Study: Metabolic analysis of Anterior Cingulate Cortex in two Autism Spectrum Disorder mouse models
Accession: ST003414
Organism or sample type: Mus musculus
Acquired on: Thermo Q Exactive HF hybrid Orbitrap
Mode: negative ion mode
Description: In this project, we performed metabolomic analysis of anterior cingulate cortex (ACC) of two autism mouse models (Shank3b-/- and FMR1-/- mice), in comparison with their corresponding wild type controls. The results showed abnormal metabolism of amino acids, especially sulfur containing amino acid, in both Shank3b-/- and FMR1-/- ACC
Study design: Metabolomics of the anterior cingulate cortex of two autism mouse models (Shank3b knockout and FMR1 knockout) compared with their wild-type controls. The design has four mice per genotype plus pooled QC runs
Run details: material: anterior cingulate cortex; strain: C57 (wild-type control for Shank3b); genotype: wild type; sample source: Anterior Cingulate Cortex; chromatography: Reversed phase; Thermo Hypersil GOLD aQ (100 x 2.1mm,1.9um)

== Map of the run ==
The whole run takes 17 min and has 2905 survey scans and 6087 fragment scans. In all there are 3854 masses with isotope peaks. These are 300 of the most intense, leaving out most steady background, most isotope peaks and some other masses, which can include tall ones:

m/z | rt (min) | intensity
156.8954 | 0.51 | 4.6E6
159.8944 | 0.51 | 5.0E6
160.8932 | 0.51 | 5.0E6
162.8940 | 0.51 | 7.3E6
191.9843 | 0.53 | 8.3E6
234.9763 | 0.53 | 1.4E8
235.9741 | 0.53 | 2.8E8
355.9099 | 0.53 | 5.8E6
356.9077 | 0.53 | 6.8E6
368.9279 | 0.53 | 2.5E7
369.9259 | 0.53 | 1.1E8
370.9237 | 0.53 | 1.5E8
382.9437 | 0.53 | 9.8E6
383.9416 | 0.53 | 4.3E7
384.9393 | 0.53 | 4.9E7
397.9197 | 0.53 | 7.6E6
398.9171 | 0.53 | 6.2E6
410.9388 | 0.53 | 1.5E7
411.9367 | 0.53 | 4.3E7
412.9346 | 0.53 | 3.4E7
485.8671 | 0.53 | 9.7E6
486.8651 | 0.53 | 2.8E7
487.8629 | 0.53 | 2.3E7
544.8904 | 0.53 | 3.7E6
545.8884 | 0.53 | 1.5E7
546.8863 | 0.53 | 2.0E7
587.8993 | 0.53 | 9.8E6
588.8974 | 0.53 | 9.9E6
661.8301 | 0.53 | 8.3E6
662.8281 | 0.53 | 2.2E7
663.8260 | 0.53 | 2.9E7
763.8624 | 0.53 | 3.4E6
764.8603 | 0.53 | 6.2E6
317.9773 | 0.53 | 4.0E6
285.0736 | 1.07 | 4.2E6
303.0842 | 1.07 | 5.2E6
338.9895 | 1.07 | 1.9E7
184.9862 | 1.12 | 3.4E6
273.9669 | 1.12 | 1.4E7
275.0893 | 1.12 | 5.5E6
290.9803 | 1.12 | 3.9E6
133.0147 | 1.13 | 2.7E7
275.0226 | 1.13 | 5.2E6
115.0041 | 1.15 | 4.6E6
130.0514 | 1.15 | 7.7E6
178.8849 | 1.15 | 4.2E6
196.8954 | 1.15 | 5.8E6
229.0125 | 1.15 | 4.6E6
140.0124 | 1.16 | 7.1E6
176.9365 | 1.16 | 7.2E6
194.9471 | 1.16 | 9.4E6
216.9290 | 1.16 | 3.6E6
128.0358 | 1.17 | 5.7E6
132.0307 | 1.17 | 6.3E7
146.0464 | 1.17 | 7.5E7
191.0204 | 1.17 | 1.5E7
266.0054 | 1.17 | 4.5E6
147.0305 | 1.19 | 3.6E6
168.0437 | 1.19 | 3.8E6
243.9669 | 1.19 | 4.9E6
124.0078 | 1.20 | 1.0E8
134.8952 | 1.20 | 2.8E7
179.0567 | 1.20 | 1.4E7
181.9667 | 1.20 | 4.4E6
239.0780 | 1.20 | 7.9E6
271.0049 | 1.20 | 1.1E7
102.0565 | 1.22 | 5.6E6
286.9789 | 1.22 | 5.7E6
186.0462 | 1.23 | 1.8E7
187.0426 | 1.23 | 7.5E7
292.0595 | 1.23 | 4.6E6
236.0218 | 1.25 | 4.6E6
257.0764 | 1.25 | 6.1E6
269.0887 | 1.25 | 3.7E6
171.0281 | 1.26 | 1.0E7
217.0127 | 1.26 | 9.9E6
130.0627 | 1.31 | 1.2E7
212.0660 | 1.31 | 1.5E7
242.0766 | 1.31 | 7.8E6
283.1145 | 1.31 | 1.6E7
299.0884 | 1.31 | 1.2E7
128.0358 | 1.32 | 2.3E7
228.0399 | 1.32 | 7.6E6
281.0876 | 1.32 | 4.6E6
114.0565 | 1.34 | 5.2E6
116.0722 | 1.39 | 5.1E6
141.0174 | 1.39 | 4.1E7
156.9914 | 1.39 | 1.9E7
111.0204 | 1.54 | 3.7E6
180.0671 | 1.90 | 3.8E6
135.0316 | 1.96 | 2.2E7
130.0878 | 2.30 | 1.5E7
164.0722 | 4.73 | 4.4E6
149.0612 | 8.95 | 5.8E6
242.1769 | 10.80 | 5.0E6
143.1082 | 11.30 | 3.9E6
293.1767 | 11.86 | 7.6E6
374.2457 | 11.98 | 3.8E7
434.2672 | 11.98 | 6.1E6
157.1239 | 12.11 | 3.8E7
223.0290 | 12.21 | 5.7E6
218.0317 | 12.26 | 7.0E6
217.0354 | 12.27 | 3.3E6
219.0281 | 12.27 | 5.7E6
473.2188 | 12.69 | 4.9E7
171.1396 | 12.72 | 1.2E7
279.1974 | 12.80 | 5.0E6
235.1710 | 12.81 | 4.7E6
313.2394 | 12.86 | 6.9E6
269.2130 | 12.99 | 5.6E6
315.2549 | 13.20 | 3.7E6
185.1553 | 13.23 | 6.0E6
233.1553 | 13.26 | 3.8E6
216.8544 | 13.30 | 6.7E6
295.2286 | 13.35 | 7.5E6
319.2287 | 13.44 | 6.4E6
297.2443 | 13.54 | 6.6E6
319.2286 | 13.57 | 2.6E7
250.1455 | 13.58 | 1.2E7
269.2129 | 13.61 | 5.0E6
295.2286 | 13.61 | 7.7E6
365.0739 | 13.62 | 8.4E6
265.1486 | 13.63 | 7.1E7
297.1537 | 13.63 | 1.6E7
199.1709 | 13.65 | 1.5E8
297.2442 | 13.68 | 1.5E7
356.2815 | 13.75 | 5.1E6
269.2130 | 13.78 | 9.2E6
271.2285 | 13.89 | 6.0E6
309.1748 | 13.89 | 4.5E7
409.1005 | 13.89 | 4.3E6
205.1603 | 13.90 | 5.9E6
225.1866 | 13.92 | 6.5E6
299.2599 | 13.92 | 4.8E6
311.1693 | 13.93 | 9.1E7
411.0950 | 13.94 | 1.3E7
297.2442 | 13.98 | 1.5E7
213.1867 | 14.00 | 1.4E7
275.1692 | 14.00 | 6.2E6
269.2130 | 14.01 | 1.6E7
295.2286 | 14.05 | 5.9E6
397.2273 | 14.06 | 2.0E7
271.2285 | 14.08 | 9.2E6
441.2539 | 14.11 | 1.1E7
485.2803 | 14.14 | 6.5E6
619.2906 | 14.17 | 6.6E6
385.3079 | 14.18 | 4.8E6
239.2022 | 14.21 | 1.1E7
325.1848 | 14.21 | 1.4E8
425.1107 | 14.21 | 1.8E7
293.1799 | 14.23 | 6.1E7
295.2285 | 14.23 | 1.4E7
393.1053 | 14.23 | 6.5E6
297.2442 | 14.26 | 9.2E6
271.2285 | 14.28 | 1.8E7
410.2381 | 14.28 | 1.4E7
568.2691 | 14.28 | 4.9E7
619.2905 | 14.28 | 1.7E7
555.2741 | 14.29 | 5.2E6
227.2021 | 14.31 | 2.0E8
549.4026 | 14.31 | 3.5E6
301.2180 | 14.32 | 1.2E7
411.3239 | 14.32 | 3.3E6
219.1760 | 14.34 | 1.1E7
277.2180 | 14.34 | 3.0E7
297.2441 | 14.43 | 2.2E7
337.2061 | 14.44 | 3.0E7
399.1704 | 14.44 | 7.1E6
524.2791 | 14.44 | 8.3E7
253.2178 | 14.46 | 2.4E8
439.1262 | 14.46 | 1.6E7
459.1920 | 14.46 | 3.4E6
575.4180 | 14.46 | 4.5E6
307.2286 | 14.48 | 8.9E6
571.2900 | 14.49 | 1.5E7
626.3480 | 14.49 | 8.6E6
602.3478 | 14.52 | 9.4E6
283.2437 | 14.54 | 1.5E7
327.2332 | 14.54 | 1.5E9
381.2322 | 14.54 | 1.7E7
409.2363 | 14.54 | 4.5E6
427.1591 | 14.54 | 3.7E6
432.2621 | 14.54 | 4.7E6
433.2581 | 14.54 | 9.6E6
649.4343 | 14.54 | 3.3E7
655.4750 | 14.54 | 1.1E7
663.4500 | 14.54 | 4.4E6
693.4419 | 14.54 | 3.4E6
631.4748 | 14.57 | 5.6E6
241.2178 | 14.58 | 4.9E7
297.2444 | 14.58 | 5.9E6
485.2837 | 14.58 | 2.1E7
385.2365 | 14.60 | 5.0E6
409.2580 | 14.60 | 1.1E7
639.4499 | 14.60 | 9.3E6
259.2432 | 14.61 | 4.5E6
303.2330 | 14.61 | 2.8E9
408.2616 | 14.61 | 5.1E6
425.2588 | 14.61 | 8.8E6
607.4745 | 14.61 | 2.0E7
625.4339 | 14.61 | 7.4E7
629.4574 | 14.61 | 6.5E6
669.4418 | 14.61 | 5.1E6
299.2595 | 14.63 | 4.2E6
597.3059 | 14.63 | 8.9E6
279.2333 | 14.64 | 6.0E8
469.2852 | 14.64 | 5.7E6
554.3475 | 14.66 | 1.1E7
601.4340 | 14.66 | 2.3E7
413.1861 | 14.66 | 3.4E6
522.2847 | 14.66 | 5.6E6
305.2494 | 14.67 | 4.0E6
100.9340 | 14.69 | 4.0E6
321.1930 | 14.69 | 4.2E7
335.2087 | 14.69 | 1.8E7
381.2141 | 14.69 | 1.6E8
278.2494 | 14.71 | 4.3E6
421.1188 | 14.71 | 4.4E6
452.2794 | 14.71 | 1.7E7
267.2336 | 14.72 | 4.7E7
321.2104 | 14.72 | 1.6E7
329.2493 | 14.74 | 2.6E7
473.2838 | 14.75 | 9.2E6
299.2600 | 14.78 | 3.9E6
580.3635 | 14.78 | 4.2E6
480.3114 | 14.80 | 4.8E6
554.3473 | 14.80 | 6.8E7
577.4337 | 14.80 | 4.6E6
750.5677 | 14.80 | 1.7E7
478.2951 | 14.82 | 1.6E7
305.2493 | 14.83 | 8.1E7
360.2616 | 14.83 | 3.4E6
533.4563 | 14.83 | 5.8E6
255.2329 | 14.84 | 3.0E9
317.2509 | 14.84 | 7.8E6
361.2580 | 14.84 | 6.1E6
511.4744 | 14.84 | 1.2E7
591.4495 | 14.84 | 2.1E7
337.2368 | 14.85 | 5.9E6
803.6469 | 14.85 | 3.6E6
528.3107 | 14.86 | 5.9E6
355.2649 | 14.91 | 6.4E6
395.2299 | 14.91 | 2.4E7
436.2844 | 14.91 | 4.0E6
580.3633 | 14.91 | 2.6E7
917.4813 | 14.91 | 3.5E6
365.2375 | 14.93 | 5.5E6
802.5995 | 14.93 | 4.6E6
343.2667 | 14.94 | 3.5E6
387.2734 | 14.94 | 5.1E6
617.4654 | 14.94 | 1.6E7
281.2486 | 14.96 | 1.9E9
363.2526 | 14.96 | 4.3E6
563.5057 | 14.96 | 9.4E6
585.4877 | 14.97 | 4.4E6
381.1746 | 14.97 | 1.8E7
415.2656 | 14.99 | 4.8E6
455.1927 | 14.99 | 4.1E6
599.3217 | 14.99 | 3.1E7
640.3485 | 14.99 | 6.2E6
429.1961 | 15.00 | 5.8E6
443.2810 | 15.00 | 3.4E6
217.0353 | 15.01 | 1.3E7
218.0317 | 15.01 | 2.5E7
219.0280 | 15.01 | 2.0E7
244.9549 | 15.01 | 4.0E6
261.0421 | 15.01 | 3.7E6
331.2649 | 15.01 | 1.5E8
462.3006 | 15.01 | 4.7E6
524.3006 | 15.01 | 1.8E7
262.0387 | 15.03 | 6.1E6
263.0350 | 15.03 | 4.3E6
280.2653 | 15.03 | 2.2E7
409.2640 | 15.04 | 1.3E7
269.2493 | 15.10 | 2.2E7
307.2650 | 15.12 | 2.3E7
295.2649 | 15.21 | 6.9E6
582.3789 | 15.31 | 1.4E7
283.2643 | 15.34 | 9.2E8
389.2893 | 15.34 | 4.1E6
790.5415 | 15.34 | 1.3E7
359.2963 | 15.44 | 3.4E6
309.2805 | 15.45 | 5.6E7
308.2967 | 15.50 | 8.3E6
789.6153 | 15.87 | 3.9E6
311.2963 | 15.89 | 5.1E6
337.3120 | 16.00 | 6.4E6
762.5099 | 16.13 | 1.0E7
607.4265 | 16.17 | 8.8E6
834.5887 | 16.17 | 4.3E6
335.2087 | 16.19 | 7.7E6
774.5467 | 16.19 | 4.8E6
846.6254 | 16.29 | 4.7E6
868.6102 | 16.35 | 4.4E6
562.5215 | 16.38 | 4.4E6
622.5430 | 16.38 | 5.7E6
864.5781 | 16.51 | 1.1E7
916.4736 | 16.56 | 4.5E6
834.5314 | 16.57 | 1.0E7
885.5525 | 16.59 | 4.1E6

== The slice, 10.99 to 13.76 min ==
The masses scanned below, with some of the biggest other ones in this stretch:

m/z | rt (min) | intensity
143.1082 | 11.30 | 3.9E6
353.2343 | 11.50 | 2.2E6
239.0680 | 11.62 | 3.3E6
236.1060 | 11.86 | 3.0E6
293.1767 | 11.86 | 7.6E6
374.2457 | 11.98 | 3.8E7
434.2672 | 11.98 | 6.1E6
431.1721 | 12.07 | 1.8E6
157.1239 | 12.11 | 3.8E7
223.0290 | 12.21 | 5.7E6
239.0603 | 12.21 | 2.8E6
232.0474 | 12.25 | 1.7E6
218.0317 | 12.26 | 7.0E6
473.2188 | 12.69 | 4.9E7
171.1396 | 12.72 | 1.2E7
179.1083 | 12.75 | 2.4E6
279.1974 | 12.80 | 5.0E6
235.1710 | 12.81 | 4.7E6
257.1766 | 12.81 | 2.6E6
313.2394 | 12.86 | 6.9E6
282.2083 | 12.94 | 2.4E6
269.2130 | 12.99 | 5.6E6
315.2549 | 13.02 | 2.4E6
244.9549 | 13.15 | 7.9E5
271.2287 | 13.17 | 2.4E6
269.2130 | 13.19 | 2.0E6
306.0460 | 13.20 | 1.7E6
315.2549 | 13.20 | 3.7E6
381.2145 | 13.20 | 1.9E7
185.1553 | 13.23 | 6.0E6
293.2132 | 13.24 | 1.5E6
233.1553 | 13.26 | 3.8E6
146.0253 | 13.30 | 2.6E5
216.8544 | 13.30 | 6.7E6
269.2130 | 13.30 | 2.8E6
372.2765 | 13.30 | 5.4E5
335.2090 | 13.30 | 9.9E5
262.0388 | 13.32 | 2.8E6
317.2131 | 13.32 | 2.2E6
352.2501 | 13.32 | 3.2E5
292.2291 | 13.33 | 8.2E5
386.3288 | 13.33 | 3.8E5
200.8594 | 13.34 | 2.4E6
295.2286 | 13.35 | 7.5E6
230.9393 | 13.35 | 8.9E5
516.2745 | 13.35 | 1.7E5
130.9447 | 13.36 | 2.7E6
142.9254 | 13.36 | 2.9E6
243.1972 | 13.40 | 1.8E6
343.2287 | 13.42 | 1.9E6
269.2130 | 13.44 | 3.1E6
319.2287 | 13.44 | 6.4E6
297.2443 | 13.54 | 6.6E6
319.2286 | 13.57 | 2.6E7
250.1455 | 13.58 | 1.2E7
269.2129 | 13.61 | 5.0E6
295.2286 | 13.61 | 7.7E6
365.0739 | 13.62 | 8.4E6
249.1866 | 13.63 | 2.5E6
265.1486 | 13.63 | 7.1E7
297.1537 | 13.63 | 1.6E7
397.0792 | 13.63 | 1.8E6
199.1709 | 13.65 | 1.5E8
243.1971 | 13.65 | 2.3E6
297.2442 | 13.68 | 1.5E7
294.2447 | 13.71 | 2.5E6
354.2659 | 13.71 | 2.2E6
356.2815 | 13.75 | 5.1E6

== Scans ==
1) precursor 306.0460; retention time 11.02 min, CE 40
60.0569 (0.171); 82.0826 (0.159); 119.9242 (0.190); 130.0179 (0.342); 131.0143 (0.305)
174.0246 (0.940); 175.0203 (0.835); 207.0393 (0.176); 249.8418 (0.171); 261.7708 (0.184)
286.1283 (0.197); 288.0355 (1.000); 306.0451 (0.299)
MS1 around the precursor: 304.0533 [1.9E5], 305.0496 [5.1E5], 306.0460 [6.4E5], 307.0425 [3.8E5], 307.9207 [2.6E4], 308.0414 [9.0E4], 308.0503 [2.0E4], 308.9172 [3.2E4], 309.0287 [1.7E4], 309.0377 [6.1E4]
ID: Precursor loses H2O to 288.0355. Tentative formulas, best first: C14H10ClFN3O2-, score 0.18.

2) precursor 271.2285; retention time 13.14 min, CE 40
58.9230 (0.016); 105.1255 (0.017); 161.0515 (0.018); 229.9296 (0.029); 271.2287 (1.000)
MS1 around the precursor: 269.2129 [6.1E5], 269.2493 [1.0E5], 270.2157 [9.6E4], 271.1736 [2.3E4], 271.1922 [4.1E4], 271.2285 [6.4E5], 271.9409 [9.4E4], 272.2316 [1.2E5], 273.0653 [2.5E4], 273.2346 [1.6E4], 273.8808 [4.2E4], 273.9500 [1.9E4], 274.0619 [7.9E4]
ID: Composition C16H31O3-; not identified further. This scan alone may not settle the call.

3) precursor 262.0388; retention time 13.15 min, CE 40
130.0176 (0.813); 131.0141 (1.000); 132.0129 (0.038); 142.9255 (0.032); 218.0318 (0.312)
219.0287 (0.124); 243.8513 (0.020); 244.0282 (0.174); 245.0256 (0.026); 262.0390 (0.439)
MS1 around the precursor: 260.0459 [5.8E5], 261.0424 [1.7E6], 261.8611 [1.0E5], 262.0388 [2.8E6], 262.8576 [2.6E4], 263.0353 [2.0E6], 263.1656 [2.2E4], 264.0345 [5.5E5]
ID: Likely metal adduct ion.

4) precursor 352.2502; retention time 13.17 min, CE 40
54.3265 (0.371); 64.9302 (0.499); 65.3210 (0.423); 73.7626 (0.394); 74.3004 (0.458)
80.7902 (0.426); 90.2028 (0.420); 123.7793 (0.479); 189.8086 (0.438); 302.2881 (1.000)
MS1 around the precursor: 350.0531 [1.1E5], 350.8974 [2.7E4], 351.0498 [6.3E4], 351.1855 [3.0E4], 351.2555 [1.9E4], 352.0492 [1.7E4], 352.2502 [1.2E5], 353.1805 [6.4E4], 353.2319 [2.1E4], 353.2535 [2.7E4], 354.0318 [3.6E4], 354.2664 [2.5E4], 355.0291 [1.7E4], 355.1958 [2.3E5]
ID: Ion formula probably C20H34NO4-. Some main peaks are unassigned, so the spectrum may be mixed.

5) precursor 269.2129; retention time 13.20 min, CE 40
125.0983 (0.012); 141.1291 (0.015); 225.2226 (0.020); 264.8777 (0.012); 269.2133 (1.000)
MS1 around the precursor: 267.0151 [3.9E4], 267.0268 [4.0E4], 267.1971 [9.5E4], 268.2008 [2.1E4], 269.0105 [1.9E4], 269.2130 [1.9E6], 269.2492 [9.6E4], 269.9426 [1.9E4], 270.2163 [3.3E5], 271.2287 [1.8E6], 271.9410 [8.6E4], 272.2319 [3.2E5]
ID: Composition C16H29O3-; not identified further.
Peaks:
- 269.2133: C16H29O3- precursor
- 225.2226: C15H29O- (CO2 lost)
- 141.1291: C9H17O-
- 125.0983: C8H13O-

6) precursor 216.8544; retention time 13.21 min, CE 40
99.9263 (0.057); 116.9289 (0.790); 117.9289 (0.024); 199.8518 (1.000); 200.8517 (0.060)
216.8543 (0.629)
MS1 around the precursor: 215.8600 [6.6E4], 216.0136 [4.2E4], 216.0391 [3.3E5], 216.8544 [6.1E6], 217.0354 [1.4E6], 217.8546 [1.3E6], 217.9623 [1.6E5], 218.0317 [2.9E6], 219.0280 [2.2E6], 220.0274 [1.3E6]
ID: Likely inorganic or metal-containing ion.

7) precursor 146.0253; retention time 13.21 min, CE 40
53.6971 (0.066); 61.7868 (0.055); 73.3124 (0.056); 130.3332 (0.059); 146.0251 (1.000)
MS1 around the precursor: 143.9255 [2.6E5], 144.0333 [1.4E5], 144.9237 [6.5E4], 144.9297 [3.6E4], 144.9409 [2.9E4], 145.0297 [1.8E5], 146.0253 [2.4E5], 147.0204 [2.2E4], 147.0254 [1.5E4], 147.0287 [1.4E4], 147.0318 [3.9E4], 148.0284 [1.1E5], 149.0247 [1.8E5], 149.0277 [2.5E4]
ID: Ion formula probably C8H4NO2-. This scan alone may not settle the call.

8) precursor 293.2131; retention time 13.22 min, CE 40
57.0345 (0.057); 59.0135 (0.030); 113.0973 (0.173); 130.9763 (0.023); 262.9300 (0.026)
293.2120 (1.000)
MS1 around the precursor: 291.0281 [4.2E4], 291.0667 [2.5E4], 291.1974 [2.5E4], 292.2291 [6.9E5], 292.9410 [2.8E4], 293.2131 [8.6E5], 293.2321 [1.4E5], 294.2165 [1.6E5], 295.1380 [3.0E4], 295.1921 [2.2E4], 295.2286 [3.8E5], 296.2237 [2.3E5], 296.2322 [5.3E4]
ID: Tentatively the lipid FA 18:3;O (C18H30O3, [M-H]-).
Peaks:
- 293.2120: C18H29O3- precursor
- 113.0973: C7H13O-
- 59.0135: C2H3O2-
- 57.0345: C3H5O-

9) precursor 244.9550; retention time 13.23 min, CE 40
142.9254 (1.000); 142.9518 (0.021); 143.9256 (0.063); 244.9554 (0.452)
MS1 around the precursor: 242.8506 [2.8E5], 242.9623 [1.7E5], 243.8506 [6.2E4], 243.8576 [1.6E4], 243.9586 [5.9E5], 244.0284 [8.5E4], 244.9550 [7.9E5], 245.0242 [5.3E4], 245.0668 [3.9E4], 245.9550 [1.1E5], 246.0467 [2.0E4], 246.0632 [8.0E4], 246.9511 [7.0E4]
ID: Level 4: C5H6BrF3N2O | [M-H]-.
Peaks:
- 244.9554: C5H5BrF3N2O- precursor
- 142.9254: C3BrN2-

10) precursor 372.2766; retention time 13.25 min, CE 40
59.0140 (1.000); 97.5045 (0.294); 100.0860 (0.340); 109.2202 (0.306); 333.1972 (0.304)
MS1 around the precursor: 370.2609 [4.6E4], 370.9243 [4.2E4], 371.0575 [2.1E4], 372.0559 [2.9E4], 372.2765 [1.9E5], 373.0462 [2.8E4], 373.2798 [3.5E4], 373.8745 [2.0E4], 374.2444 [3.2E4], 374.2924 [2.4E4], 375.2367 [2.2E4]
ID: Ion formula probably C20H38NO5-. Some main peaks are unassigned, so the spectrum may be mixed.

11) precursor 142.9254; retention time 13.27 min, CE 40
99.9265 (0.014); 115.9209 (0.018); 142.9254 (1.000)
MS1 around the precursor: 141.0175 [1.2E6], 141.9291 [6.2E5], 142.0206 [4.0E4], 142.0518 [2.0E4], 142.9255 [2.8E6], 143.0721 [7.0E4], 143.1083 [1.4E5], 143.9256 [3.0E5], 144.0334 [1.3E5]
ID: Ion formula probably C3BrN2-.

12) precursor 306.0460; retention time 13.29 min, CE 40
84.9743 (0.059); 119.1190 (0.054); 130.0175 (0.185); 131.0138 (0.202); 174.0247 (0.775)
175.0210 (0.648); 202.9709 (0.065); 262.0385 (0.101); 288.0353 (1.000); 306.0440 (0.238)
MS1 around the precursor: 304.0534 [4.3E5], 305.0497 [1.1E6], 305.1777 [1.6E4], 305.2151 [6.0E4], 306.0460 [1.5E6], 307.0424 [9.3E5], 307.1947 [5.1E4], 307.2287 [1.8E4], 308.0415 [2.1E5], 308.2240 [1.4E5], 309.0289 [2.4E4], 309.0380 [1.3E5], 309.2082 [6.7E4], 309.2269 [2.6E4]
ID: Precursor loses H2O to 288.0353. Tentative formulas, best first: C14H10ClFN3O2-, score 0.18.

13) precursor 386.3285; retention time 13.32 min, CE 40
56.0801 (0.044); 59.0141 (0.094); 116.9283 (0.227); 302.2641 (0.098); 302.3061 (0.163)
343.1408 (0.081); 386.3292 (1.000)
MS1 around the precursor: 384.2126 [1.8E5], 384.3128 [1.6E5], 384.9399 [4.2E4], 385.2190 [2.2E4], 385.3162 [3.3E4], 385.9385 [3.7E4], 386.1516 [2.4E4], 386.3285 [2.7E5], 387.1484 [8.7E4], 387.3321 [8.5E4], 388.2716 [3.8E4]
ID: Ion formula probably C22H44NO4-. This scan alone may not settle the call.

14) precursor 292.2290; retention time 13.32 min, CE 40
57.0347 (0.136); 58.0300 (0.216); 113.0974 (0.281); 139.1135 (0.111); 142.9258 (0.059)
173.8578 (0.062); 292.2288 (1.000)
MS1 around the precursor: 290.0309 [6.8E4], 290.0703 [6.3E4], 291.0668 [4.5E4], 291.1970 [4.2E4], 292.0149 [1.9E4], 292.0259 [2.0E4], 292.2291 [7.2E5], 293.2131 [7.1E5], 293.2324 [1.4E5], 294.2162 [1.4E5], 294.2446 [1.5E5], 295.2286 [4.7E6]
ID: Ion C18H30NO2-, likely [M-H]- of C18H31NO2; structure open.
Peaks:
- 292.2288: C18H30NO2- precursor
- 139.1135: C9H15O-
- 113.0974: C7H13O-
- 58.0300: C2H4NO-
- 57.0347: C3H5O-

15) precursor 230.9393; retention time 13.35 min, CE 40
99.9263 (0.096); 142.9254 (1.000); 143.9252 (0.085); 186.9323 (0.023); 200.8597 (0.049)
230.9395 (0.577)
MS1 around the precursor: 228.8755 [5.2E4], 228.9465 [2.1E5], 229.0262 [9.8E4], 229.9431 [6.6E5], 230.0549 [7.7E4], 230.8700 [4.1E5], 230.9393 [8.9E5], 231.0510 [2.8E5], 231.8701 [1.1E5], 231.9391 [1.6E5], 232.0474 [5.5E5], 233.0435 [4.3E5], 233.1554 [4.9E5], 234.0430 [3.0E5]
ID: Likely inorganic or metal-containing ion.

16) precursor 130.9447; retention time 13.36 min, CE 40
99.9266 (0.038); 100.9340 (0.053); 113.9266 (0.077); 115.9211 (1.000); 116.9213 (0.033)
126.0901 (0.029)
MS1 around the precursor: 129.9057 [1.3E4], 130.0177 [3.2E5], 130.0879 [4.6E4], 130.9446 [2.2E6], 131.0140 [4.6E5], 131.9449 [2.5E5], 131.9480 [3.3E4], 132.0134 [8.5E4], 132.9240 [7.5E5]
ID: Likely inorganic or metal-containing ion.

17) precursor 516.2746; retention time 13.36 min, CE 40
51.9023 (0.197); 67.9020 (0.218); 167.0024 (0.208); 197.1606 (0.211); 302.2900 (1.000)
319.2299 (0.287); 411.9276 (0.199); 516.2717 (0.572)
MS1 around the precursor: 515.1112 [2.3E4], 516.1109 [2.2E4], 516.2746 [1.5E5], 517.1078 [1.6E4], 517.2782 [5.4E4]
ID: Ion formula probably C25H43NO8P-. This scan alone may not settle the call.

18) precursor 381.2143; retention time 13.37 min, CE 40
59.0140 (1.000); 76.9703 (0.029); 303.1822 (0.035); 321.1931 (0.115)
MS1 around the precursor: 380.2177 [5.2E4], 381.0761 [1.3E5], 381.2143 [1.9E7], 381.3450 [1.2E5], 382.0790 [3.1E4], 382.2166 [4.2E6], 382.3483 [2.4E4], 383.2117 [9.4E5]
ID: Level 4: C17H33O9-.
Peaks:
- 321.1931: C15H29O7- (C2H4O2 lost)
- 59.0140: C2H3O2-

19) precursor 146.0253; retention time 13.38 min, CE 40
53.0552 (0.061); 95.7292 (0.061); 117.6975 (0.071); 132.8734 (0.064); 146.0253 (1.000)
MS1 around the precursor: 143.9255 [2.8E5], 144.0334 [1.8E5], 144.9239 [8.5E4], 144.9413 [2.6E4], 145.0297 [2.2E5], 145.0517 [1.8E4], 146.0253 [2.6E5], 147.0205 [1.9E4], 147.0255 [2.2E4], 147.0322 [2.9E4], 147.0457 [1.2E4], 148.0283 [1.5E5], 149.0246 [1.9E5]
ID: Ion formula probably C8H4NO2-. This scan alone may not settle the call.

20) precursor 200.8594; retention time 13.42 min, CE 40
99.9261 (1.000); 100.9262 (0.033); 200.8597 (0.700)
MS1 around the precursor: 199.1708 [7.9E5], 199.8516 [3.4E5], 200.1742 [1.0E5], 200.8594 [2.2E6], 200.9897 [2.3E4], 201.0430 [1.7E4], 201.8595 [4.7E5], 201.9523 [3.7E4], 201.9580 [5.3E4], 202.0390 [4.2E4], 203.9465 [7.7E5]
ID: Likely inorganic or metal-containing ion. This scan alone may not settle the call.

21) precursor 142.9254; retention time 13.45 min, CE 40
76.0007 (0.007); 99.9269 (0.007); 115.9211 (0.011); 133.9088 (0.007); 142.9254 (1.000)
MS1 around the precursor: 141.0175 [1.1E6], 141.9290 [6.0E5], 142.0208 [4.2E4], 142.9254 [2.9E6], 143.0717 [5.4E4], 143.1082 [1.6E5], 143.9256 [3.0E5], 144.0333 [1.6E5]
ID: Likely inorganic or metal-containing ion.

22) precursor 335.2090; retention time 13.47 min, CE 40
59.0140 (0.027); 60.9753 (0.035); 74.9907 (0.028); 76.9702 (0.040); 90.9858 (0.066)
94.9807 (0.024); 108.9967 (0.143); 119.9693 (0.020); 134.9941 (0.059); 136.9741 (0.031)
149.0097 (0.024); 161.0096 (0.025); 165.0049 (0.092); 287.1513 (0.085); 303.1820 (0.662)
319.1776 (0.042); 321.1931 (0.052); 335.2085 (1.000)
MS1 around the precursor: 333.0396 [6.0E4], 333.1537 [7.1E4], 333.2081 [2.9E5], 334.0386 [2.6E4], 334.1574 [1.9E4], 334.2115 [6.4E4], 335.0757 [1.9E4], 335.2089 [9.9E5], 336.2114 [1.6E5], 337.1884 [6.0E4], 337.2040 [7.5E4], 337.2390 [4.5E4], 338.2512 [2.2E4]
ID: Precursor loses CH4O to 303.1820. Tentative formulas, best first: C16H31O7-, score 0.55. Assuming C16H31O7-: assigned ions: 321.1931 C15H29O7-, 319.1776 C15H27O7-, 303.1820 C15H27O6-, 287.1513 C14H23O6-, 165.0049 C4H5O7-, 134.9941 C3H3O6-, 59.0140 C2H3O2-.

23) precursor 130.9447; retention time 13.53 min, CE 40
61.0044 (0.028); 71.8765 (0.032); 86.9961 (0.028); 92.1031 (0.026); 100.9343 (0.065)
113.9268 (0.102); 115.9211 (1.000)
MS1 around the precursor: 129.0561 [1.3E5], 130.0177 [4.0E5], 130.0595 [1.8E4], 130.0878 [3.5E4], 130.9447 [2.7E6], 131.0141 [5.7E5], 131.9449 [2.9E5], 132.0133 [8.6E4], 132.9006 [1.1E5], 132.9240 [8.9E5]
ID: Likely inorganic or metal-containing ion.

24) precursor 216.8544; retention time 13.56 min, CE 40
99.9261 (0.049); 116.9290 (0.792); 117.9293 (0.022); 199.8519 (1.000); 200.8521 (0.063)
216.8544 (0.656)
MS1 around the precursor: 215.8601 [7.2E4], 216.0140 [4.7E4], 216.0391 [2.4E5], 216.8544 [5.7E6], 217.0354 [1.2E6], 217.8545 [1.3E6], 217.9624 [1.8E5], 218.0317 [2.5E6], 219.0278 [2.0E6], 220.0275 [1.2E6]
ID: Likely inorganic or metal-containing ion.

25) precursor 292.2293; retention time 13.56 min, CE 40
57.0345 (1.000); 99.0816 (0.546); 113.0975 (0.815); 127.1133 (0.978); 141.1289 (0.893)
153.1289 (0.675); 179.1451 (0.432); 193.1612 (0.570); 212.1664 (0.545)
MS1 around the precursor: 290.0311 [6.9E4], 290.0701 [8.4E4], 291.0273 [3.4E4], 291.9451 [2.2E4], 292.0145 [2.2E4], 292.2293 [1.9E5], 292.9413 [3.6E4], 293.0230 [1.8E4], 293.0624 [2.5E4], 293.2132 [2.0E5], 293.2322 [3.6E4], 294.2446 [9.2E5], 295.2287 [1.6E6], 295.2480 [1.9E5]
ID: Ion formula probably C18H30NO2-.
Peaks:
- 212.1664: C12H22NO2- (C6H8 lost)
- 193.1612: C13H21O- (C5H9NO lost)
- 179.1451: C12H19O-
- 153.1289: C10H17O-
- 141.1289: C9H17O-
- 127.1133: C8H15O-
- 113.0975: C7H13O-
- 99.0816: C6H11O-
- 57.0345: C3H5O-

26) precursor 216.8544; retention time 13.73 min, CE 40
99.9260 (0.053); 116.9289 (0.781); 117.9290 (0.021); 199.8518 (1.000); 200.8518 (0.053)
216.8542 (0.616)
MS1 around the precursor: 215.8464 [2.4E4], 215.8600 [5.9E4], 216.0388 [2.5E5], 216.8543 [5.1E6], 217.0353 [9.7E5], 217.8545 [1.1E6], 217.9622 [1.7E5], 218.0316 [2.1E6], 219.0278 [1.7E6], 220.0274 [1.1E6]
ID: Likely inorganic or metal-containing ion.

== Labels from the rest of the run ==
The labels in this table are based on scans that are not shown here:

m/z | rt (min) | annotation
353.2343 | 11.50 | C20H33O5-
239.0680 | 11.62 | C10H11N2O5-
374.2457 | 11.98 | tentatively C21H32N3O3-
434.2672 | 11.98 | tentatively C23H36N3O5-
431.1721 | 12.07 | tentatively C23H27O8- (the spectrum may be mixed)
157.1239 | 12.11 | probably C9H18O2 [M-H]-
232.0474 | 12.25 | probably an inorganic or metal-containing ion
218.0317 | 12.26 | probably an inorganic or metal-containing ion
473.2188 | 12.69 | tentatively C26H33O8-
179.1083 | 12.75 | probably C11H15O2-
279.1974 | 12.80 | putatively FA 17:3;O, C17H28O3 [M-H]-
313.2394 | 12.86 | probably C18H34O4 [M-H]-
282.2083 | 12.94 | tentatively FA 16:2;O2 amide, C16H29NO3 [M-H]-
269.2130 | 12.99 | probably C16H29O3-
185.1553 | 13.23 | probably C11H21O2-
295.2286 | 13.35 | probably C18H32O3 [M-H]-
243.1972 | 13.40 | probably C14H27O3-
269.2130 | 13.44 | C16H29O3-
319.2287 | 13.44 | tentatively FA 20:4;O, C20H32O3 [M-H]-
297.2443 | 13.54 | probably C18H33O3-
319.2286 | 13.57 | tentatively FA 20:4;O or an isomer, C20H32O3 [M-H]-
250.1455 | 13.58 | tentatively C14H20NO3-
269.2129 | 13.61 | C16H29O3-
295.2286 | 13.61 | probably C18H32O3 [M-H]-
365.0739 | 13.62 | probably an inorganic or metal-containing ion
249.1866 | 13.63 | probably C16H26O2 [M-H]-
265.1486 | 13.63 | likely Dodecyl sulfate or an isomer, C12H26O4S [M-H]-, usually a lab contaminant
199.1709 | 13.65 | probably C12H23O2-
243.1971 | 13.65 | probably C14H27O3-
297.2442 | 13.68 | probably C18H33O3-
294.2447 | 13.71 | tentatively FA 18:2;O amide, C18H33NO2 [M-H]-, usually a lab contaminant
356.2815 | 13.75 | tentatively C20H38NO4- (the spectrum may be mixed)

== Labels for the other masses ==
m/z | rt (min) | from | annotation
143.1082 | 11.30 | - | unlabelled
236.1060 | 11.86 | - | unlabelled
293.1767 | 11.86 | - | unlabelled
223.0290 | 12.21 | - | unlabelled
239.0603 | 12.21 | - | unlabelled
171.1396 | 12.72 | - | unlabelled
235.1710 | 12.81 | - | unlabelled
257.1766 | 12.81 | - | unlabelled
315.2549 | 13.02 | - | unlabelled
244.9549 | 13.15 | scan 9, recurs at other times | probably C5H6BrF3N2O [M-H]- (perhaps background, or a peak's tail)
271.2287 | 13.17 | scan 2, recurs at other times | probably C16H31O3- (perhaps background, or a peak's tail)
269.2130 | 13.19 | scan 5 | C16H29O3-
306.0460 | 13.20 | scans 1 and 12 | unlabelled
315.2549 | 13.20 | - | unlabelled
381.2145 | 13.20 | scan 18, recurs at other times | C17H33O9- (perhaps background, or a peak's tail)
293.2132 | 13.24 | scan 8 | tentatively FA 18:3;O, C18H30O3 [M-H]-
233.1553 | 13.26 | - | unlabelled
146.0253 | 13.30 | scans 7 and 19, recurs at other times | tentatively C8H4NO2- (perhaps background, or a peak's tail)
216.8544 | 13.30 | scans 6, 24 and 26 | probably an inorganic or metal-containing ion
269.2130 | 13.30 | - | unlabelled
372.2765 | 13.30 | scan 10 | tentatively C20H38NO5- (the spectrum may be mixed)
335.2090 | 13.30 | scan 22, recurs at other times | unlabelled (perhaps background, or a peak's tail)
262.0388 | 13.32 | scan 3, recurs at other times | probably a metal adduct ion (perhaps background, or a peak's tail)
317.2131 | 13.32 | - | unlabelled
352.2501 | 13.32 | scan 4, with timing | probably [M+CH3COO]- of the molecule that gives 292.2291 (C18H31NO2)
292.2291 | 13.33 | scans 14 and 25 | probably C18H31NO2 [M-H]-
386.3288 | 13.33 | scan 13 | tentatively C22H44NO4-
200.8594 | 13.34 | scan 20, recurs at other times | probably an inorganic or metal-containing ion (perhaps background, or a peak's tail)
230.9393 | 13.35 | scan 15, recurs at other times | probably an inorganic or metal-containing ion (perhaps background, or a peak's tail)
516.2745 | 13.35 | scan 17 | tentatively C25H43NO8P-
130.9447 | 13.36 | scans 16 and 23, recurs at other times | probably an inorganic or metal-containing ion (perhaps background, or a peak's tail)
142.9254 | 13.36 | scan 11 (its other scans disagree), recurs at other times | tentatively C3BrN2- (perhaps background, or a peak's tail)
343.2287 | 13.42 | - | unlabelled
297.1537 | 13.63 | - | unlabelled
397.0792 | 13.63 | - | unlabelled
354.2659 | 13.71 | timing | probably [M+CH3COO]- of the molecule that gives 294.2447 (tentatively FA 18:2;O amide), usually a lab contaminant

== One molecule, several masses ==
- At 13.33 min, 2 masses probably come from one molecule, C18H31NO2: 292.2291 [M-H]- and 352.2501 [M+CH3COO]-.
- At 13.71 min, 2 masses probably come from one molecule, tentatively FA 18:2;O amide (C18H33NO2), usually a lab contaminant: 294.2447 [M-H]- and 354.2659 [M+CH3COO]-.